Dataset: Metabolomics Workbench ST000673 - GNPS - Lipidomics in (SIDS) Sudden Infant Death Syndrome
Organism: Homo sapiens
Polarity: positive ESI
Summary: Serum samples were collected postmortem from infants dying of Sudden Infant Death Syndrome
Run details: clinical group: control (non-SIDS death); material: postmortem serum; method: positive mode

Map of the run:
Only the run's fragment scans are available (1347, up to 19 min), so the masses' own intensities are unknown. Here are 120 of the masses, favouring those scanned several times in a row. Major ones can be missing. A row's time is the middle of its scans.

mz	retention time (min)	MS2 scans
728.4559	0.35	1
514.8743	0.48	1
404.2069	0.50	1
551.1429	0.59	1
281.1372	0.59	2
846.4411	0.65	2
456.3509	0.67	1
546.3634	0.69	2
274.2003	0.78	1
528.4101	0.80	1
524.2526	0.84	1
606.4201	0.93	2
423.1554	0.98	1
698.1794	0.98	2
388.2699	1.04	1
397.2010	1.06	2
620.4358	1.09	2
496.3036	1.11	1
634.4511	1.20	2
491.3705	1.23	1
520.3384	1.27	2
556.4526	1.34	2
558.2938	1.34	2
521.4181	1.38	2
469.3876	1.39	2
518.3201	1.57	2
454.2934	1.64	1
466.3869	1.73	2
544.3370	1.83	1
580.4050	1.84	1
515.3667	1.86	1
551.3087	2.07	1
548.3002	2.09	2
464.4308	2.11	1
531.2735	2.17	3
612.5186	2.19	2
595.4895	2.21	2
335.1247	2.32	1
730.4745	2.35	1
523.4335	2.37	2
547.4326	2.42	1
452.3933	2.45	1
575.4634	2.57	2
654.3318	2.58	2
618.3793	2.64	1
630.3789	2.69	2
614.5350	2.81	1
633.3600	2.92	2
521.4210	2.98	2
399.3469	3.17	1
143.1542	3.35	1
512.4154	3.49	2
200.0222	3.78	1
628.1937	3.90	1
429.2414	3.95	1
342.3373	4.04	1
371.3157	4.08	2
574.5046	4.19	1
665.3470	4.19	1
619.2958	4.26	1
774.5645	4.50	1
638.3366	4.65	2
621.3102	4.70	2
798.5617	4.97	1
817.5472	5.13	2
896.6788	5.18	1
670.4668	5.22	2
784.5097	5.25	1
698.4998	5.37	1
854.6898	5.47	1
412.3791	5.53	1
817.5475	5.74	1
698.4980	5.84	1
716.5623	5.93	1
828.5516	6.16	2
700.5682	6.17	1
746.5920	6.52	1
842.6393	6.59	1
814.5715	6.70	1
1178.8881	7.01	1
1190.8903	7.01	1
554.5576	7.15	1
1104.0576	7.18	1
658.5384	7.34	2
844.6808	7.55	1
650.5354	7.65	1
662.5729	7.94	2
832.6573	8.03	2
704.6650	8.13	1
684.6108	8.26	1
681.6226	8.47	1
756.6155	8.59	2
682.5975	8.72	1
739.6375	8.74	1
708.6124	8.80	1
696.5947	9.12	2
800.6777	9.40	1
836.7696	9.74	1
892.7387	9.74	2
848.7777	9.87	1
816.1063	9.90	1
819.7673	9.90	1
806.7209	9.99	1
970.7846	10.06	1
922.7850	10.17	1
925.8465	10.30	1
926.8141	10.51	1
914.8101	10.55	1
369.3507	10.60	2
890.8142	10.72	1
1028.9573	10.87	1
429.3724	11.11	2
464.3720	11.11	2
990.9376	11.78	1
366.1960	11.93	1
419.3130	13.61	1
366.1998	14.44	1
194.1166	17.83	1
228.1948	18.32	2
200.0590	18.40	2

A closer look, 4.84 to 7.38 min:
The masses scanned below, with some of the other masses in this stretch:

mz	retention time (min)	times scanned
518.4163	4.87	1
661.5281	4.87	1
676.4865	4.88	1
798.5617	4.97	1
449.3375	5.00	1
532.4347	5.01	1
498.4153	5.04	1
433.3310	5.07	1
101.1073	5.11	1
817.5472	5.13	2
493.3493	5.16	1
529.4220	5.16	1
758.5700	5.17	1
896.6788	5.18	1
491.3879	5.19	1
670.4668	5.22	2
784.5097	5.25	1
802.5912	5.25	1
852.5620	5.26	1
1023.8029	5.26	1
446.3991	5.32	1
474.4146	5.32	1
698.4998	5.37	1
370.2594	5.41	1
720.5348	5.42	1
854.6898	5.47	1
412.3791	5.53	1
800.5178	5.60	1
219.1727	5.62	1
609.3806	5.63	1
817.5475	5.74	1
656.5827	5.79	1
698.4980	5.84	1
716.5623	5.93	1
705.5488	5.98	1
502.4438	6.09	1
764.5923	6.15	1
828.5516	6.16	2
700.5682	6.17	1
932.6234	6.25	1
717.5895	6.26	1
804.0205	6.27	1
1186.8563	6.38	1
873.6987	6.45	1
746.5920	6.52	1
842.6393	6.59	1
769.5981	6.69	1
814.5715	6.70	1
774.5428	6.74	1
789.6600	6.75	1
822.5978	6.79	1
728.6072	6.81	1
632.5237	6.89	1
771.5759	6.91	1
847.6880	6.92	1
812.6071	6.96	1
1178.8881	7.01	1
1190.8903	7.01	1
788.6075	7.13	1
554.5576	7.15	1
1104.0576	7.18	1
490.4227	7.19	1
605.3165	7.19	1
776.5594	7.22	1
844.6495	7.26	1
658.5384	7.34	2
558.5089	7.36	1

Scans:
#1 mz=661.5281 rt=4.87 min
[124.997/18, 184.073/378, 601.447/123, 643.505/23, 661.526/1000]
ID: Ion C36H74N2O6P+, likely [M+H]+ of C36H73N2O6P; structure open. Confidence 0.99. Likely class: Sphingolipids.
Annotated peaks: 124.997 C4HN2O3+; 184.073 C5H15NO4P+; 661.526 precursor

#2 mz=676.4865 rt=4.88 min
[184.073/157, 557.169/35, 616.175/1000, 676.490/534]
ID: Best ion formula, uncertain: C36H71NO8P+. Some main peaks are unassigned, so the spectrum may be mixed.

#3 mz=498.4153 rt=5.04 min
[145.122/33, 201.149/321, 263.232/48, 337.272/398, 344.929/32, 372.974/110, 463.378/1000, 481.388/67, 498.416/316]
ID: Fragments are those of a diacylglycerol. Mass fits DG 8:0_18:2, C29H52O5, as [M+NH4]+.
Annotated peaks: 201.149 C11H21O3+; 337.272 C21H37O3+; 463.378 C29H51O4+ (H2O + NH3 lost); 481.388 C29H53O5+ (NH3 lost); 498.416 precursor

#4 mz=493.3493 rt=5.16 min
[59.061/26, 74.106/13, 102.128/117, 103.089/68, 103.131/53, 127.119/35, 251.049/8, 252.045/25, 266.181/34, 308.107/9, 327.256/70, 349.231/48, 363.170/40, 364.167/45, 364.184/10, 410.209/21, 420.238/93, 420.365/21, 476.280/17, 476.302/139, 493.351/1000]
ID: Low-mass fragments fit 102.128 C6H16N+, 59.061 C2H7N2+. No confident formula. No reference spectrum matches.

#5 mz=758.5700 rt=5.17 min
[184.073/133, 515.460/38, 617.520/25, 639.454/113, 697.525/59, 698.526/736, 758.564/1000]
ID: [M+H]+ of PC 34:2, C42H80NO8P. Confidence 0.96.
Annotated peaks: 184.073 C5H15NO4P+; 515.460 C31H64O3P+; 698.526 C40H75O7P+•; 758.564 precursor

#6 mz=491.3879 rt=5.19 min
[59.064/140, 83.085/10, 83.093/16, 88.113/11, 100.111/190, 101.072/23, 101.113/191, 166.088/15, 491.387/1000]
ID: Low-mass fragments fit 101.072 C4H9N2O+, 100.111 C6H14N+, 88.113 C5H14N+, 83.085 C6H11+. No confident formula. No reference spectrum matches.

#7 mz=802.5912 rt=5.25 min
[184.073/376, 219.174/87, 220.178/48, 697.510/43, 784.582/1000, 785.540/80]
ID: Ion C44H85NO9P+, likely [M+H]+ of C44H84NO9P; structure open. Confidence 0.77. Likely class: Glycerophospholipids.
Annotated peaks: 184.073 C5H15NO4P+; 219.174 C15H23O+; 784.582 C44H83NO8P+ (H2O lost)

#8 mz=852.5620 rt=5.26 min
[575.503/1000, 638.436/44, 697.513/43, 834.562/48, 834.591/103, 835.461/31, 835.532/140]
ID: PI 34:2, C43H79O13P, [M+NH4]+; phosphatidylinositol by its class-specific fragments.
Annotated peaks: 575.503 C37H67O4+; 638.436 C32H65NO9P+; 835.532 C43H80O13P+ (NH3 lost)

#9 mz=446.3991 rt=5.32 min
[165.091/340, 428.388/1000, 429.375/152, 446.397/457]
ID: Best ion formula, uncertain: C29H52NO2+. This ion alone may not settle the call. Confidence 0.89.
Annotated peaks: 165.091 C10H13O2+; 428.388 C29H50NO+ (H2O lost); 429.375 C29H49O2+ (NH3 lost); 446.397 precursor

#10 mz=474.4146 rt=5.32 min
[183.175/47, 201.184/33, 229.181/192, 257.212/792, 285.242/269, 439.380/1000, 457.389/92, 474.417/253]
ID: [M+NH4]+ of DG 24:0, C27H52O5 (rule-based lipid annotation). Only the total of carbons and double bonds is known.
Annotated peaks: 183.175 C12H23O+; 229.181 C13H25O3+; 257.212 C15H29O3+; 285.242 C17H33O3+; 439.380 C27H51O4+ (H2O + NH3 lost); 457.389 C27H53O5+ (NH3 lost); 474.417 precursor

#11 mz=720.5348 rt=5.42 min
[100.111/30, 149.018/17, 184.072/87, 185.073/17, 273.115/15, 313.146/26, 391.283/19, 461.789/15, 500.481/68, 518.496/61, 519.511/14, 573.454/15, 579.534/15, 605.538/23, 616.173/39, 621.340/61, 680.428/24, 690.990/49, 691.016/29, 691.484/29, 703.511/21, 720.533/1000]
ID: Losses from the precursor: NH3 to 703.511. Low-mass fragments fit 100.111 C6H14N+. No confident formula. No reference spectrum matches.

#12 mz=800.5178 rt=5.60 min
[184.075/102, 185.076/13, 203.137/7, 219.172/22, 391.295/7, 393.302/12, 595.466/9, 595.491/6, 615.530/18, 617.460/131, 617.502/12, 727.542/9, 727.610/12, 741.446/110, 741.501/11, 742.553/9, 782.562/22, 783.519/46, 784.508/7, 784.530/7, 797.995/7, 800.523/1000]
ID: A weak lead: PC 36:6, C44H76NO8P, [M+Na]+. Confidence 0.56.
Annotated peaks: 184.075 C12H10NO+; 219.172 C13H24NaO+; 393.302 C24H41O4+; 617.460 C41H61O4+; 741.446 C41H67NaO8P+ (C3H9N lost); 783.519 C44H75NNaO7P+•; 800.523 precursor

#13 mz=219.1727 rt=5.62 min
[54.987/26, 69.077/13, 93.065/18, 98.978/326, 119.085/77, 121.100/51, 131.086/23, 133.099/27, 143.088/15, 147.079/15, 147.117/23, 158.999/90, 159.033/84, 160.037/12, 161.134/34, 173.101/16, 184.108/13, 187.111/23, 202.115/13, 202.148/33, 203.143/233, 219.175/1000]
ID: Low-mass fragments fit 147.117 C11H15+, 119.085 C9H11+. No confident formula. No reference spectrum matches.

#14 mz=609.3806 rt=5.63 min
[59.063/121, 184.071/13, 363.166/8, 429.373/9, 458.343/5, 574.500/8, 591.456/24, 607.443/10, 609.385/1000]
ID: Best ion formula, uncertain: C36H54N2O4P+. This ion alone may not settle the call.

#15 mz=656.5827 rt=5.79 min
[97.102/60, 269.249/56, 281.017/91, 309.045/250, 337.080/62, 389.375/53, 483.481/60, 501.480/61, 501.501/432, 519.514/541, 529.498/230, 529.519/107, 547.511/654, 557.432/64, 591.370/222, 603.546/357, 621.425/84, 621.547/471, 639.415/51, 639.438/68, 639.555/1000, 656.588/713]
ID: Losses from the precursor: NH3 to 639.555, H2O + NH3 to 621.547. Low-mass fragments fit 97.102 C7H13+. No confident formula. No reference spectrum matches.

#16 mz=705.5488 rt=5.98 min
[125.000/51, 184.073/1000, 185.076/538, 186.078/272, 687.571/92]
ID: A weak lead: SM 33:1;O3, C38H77N2O7P, [M+H]+. Confidence 0.59.
Annotated peaks: 125.000 C2H6O4P+; 184.073 C5H15NO4P+

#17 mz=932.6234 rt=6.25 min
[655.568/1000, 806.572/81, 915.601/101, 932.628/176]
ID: Probably PI 40:4, C49H87O13P, as [M+NH4]+. Confidence 0.86.
Annotated peaks: 655.568 C43H75O4+; 915.601 C49H88O13P+ (NH3 lost); 932.628 precursor

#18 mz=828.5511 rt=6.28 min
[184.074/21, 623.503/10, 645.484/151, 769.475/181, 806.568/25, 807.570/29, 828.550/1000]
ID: Ion C46H80NNaO8P+, likely [M+Na]+ of C46H80NO8P; structure open. Confidence 0.91. Likely class: Glycerophospholipids.
Annotated peaks: 769.475 C43H71NaO8P+ (C3H9N lost); 828.550 precursor

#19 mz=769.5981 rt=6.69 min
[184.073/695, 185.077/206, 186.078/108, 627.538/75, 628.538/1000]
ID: Probably PC O-36:4, C44H82NO7P, as [M+H]+. What was isolated is the M+1 isotope of that ion. Confidence 0.88.

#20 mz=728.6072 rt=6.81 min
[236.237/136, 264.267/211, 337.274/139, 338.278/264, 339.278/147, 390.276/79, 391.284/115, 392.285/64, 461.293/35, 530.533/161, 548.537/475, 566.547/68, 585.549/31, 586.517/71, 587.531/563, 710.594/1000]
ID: Best ion formula, uncertain: C42H82NO8+. Confidence 0.68.
Annotated peaks: 236.237 C16H30N+; 337.274 C21H37O3+; 391.284 C24H39O4+; 530.533 C36H68NO+; 548.537 C36H70NO2+; 710.594 C42H80NO7+ (H2O lost)

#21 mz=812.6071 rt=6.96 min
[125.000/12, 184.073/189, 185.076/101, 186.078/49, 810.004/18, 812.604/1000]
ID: Probably PC 38:4, C46H84NO8P, as [M+H]+. What was isolated is the M+2 isotope of that ion. Confidence 0.82.

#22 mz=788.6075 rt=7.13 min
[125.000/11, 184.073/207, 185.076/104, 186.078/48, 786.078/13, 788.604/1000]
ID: Composition C44H85NO8P+; not identified further. Confidence 0.97. Likely class: Glycerophospholipids. What was isolated is the M+2 isotope of that ion.

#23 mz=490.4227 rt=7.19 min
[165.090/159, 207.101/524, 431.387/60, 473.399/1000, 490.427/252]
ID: Likely alpha-TOCHOPHERYL ACETATE, CC(=O)Oc1c(C)c(C)c2c(c1C)CCC(C)(CCCC(C)CCCC(C)CCCC(C)C)O2 or a close isomer (C31H52O3, [M+NH4]+). Confidence 0.76. Likely class: Prenol lipids.
Annotated peaks: 165.090 C10H13O2+; 207.101 C12H15O3+; 431.387 C29H51O2+ (C2H5NO lost); 473.399 C31H53O3+ (NH3 lost); 490.427 precursor

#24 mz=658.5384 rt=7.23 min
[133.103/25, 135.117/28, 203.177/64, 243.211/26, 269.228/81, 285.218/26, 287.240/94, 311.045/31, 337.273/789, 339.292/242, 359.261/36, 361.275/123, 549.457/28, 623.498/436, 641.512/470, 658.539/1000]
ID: Composition C41H72NO5+; not identified further. Confidence 1.00. Likely class: Glycerolipids.
Annotated peaks: 269.228 C20H29+; 337.273 C21H37O3+; 339.292 C24H37N+•; 361.275 C23H37O3+; 641.512 C41H69O5+ (NH3 lost); 658.539 precursor

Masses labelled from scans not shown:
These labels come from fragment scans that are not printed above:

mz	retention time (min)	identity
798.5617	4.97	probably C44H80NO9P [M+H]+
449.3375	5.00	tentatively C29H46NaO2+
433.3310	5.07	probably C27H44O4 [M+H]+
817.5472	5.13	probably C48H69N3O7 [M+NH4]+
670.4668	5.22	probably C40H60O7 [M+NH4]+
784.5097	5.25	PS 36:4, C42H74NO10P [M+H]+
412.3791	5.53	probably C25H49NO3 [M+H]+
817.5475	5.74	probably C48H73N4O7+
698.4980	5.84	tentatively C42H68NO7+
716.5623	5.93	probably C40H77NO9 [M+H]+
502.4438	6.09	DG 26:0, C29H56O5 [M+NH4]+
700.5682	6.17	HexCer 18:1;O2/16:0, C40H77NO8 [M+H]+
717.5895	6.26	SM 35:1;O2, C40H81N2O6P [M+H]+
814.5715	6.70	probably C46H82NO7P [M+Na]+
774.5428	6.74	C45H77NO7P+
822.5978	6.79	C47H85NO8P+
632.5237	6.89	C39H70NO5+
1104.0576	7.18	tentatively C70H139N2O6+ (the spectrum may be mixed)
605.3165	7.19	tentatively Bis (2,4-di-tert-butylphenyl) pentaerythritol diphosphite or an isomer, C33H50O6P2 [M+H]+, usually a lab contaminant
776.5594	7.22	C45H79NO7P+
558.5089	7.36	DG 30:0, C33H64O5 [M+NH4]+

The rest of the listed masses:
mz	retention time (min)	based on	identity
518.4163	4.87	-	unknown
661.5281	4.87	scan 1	probably C36H73N2O6P [M+H]+
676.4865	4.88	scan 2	tentatively C36H71NO8P+ (the spectrum may be mixed)
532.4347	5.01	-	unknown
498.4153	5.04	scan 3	DG 8:0_18:2, C29H52O5 [M+NH4]+
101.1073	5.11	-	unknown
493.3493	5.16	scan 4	unknown
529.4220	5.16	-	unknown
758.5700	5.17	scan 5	PC 34:2, C42H80NO8P [M+H]+
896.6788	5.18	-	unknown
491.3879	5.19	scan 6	unknown
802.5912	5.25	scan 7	probably C44H84NO9P [M+H]+
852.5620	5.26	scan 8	PI 34:2, C43H79O13P [M+NH4]+
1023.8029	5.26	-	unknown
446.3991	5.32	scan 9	tentatively C29H52NO2+
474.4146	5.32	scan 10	DG 24:0, C27H52O5 [M+NH4]+
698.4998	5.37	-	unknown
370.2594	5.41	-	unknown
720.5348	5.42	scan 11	unknown
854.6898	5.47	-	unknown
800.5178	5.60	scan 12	tentatively PC 36:6, C44H76NO8P [M+Na]+
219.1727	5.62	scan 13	unknown
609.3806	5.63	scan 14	tentatively C36H54N2O4P+
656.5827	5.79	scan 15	unknown
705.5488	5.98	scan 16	tentatively SM 33:1;O3, C38H77N2O7P [M+H]+
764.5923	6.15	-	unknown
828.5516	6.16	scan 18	probably C46H80NO8P [M+Na]+
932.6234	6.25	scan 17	likely PI 40:4, C49H87O13P [M+NH4]+
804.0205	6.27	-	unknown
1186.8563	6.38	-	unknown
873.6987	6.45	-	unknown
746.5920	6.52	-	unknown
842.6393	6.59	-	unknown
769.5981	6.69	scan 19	perhaps an isotope peak of C44H83NO7P+
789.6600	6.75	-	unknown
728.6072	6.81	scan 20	tentatively C42H82NO8+
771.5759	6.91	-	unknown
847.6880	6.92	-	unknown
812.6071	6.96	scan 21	perhaps an isotope peak of C46H85NO8P+
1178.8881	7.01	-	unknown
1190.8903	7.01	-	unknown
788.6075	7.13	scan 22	perhaps an isotope peak of C44H85NO8P+
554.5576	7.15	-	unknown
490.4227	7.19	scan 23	likely alpha-TOCHOPHERYL ACETATE or an isomer, C31H52O3 [M+NH4]+
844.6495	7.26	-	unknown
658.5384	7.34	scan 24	C41H72NO5+